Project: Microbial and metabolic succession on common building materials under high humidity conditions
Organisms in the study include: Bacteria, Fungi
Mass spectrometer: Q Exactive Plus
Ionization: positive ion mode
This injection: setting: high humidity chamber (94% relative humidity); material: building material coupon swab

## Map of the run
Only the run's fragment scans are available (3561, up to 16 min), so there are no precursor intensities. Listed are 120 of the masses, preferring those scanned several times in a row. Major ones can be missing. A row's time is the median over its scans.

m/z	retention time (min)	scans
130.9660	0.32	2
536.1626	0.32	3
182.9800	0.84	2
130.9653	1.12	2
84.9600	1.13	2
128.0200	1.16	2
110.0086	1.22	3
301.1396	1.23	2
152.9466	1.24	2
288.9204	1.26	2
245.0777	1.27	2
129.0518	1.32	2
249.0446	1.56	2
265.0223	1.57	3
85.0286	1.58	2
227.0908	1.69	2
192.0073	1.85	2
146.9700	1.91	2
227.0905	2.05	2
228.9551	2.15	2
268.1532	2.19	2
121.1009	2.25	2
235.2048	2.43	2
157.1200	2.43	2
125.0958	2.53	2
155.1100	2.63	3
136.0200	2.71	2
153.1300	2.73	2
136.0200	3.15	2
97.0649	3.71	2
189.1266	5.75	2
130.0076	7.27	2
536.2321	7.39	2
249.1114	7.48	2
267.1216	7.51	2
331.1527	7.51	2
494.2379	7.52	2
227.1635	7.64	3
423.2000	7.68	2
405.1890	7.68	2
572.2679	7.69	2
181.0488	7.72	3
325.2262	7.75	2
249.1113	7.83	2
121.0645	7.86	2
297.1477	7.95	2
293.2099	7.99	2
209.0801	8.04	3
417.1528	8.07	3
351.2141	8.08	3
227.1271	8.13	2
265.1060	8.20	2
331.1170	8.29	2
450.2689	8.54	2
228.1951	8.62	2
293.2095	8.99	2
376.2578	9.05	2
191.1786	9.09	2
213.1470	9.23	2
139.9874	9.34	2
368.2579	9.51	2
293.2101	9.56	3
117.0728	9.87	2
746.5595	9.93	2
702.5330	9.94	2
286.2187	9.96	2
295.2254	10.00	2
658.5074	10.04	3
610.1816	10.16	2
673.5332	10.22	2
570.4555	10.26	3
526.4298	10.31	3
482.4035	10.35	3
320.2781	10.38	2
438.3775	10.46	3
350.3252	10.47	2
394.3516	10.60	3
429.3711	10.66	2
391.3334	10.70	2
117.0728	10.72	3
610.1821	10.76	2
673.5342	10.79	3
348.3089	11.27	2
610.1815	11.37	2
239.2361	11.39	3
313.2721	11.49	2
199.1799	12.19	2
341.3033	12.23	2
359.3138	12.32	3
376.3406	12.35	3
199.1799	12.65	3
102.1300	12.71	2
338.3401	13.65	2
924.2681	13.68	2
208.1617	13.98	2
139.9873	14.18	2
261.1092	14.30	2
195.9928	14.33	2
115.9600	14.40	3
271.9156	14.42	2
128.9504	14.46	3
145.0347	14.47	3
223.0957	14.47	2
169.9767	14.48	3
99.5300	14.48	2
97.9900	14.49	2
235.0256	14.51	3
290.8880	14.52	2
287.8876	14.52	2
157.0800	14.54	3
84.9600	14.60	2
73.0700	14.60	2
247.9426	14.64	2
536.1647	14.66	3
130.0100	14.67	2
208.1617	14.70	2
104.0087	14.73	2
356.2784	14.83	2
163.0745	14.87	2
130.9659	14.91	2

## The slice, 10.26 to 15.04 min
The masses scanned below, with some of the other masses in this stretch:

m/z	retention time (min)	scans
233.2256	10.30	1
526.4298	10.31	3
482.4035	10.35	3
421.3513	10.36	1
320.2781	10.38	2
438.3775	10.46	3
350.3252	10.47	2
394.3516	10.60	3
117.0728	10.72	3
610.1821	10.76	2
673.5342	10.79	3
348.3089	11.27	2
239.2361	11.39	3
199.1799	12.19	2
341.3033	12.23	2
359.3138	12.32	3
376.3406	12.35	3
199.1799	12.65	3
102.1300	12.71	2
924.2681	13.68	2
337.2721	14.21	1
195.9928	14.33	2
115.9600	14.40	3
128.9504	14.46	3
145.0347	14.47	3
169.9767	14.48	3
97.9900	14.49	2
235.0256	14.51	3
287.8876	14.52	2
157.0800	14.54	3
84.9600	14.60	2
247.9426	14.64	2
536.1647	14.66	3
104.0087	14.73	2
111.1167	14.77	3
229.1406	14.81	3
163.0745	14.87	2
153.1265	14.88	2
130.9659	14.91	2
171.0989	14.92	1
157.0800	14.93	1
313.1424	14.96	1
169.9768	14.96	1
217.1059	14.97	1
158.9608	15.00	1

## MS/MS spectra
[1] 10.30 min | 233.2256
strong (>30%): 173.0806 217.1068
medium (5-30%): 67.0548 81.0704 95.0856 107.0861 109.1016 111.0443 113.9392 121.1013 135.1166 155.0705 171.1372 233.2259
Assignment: Best ion formula, uncertain: C17H29+. Another ion of the same compound would help confirm this. Some main peaks are unassigned, so the spectrum may be mixed.

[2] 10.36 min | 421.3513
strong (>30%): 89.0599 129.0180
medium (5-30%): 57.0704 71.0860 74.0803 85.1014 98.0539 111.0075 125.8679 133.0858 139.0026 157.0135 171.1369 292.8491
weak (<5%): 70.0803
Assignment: The ion is C23H49O6+. Another ion of the same compound would help confirm this. Confidence 0.93.
Fragment ions:
- m/z 57.0704 C4H9+
- m/z 71.0860 C5H11+
- m/z 85.1014 C6H13+
- m/z 171.1369 C10H19O2+

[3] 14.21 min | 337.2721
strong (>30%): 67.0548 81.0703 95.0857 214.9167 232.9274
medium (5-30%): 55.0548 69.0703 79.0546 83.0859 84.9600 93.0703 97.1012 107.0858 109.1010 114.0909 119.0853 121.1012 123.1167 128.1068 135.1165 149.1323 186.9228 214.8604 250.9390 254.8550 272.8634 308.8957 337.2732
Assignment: The ion is C21H37O3+. Possibly formed in the source. Confidence 0.98.
Fragment ions:
- m/z 55.0548 C4H7+
- m/z 67.0548 C5H7+
- m/z 69.0703 C5H9+
- m/z 79.0546 C6H7+
- m/z 81.0703 C6H9+
- m/z 83.0859 C6H11+
- m/z 93.0703 C7H9+
- m/z 95.0857 C7H11+
- m/z 97.1012 C7H13+
- m/z 107.0858 C8H11+
- m/z 109.1010 C8H13+
- m/z 119.0853 C9H11+
- m/z 121.1012 C9H13+
- m/z 123.1167 C9H15+
- m/z 135.1165 C10H15+
- m/z 149.1323 C11H17+ loss of C10H20O3
- m/z 337.2732 C21H37O3+ precursor

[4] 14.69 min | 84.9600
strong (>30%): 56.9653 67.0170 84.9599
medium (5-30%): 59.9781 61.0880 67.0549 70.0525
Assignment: Neutral losses: CO to 56.9653.

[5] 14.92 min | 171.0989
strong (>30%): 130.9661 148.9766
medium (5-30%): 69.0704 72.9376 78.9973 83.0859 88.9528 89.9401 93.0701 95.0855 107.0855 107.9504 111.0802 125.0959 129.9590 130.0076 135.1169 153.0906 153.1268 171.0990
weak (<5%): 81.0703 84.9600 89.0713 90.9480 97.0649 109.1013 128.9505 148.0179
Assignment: The ion is C7H16NaO3+. Another ion of the same compound would help confirm this. Some main peaks are unassigned, so the spectrum may be mixed.

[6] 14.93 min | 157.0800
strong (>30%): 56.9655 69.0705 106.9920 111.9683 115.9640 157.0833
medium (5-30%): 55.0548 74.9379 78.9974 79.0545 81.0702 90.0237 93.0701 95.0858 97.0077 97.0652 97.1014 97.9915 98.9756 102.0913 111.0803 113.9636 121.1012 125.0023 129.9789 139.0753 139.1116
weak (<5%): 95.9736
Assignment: By mass alone: 97.1014 C7H13+, 95.0858 C7H11+, 93.0701 C7H9+, 81.0702 C6H9+, 79.0545 C6H7+, 69.0705 C5H9+, 55.0548 C4H7+.

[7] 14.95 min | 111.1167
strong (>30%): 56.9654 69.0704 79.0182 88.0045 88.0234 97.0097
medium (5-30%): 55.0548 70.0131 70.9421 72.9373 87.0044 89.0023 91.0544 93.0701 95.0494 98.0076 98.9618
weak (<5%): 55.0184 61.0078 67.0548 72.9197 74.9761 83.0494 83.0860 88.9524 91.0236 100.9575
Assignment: The ion is C8H15+. This scan alone may not settle the call. Some main peaks are unassigned, so the spectrum may be mixed.

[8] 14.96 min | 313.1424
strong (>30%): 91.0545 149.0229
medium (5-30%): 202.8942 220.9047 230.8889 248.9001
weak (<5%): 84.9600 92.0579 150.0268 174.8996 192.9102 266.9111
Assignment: [M+H]+ of C19H20O4; a weak lead is Benzyl butyl phthalate, CCCCOC(=O)c1ccccc1C(=O)OCc1ccccc1 or something close to it. Confidence 0.67. Likely class: Benzene and substituted derivatives.
Fragment ions:
- m/z 91.0545 C7H7+
- m/z 149.0229 C8H5O3+ loss of C11H16O

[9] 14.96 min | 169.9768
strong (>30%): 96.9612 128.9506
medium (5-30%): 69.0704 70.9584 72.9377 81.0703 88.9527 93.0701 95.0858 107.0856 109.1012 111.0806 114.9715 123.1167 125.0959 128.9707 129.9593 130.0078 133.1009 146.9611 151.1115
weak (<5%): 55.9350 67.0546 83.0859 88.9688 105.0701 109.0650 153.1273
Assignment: Likely iron adduct ion: FeC4H6N2O2+. Confidence 0.97.

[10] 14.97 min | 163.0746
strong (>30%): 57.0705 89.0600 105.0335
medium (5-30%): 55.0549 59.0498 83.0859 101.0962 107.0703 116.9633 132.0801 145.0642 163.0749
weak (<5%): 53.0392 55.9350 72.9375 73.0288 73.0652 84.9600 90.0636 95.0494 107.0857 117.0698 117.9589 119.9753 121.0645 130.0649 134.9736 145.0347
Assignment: The ion is C10H11O2+.

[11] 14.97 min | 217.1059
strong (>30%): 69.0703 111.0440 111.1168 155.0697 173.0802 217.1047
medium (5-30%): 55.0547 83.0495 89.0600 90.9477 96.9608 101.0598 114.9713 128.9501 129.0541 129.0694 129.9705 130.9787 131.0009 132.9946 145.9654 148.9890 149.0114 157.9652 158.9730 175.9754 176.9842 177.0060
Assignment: Ranked ion formulas (unconfirmed): C10H17O5+ 0.89. Top candidate: [M+H]+ of C10H16O5. Under C10H17O5+: fragment formulas: 173.0802 C8H13O4+, 155.0697 C8H11O3+, 129.0541 C6H9O3+, 111.1168 C8H15+, 111.0440 C6H7O2+, 101.0598 C5H9O2+, 89.0600 C4H9O2+, 83.0495 C5H7O+, 69.0703 C5H9+, 55.0547 C4H7+. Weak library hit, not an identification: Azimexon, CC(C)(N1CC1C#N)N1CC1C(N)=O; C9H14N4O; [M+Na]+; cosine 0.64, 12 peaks.

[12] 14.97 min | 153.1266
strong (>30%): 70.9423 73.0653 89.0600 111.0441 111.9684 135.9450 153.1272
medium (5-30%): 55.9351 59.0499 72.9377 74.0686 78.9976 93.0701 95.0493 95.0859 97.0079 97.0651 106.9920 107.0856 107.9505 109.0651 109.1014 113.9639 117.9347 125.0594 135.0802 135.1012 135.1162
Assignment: C10H17O+; most likely C10H16O as [M+H]+. No structure assigned. Some main peaks are unassigned, so the spectrum may be mixed.

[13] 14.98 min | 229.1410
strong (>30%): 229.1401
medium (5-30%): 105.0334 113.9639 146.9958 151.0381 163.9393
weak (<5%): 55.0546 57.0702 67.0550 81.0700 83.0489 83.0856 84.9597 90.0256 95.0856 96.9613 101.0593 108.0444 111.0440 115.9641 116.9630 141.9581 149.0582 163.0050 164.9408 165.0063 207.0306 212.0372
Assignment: The ion is C10H22NaO4+. Another ion of the same compound would help confirm this.

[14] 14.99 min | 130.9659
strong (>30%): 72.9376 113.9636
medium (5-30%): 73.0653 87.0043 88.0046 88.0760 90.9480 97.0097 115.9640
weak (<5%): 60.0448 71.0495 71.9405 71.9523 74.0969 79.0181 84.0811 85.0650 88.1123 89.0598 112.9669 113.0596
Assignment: Likely iron adduct ion: FeC2H5NO2+. Confidence 0.97.

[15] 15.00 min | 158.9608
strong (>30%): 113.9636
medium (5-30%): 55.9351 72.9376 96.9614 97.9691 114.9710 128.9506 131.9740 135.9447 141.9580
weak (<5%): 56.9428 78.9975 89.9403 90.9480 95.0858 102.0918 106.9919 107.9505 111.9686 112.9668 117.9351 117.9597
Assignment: Reads as inorganic or metal-containing ion. Confidence 0.80.

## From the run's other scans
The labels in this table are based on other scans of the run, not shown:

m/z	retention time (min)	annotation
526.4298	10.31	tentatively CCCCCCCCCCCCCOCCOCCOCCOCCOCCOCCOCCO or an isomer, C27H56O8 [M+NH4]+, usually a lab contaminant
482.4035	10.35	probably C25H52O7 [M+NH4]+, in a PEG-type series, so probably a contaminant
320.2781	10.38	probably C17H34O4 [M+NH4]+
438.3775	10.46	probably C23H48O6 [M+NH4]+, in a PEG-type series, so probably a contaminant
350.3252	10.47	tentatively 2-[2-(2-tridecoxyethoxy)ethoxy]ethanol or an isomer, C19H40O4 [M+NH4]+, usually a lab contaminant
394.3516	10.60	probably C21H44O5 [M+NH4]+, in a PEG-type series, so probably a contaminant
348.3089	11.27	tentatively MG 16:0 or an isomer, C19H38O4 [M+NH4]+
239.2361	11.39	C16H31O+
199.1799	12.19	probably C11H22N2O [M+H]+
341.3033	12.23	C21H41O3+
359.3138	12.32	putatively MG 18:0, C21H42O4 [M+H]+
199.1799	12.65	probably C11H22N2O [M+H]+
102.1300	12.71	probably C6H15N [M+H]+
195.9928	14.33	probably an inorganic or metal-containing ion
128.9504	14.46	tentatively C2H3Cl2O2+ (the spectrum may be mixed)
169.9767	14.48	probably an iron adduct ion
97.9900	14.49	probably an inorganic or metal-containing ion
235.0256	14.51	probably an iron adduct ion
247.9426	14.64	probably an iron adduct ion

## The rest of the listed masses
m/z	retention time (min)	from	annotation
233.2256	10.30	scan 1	tentatively C17H29+ (the spectrum may be mixed)
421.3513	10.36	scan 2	probably C23H49O6+
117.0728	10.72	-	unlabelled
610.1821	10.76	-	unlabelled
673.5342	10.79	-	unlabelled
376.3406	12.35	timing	probably [M+NH4]+ of the molecule that gives 359.3138 (putatively MG 18:0)
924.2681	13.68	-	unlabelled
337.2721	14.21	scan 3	C21H37O3+
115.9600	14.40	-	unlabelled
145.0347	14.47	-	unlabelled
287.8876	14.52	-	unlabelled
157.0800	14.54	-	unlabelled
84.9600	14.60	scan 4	unlabelled
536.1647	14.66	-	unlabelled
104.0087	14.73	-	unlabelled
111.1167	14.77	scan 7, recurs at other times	probably C8H15+ (the spectrum may be mixed) (perhaps background, or a peak's tail)
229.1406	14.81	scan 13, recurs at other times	probably C10H22NaO4+ (perhaps background, or a peak's tail)
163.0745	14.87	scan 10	probably C10H11O2+
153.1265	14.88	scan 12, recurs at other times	probably C10H16O [M+H]+ (the spectrum may be mixed) (perhaps background, or a peak's tail)
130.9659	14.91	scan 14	probably an iron adduct ion
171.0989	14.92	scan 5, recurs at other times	probably C7H16NaO3+ (the spectrum may be mixed) (perhaps background, or a peak's tail)
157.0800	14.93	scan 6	unlabelled
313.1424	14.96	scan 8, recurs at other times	tentatively Benzyl butyl phthalate or an isomer, C19H20O4 [M+H]+, usually a lab contaminant (perhaps background, or a peak's tail)
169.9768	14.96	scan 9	probably an iron adduct ion
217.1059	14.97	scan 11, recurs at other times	unlabelled (perhaps background, or a peak's tail)
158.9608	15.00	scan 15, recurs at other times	probably an inorganic or metal-containing ion (perhaps background, or a peak's tail)

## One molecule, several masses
- At 12.32 min, 2 masses probably come from one molecule, putatively MG 18:0 (C21H42O4): 359.3138 [M+H]+ and 376.3406 [M+NH4]+.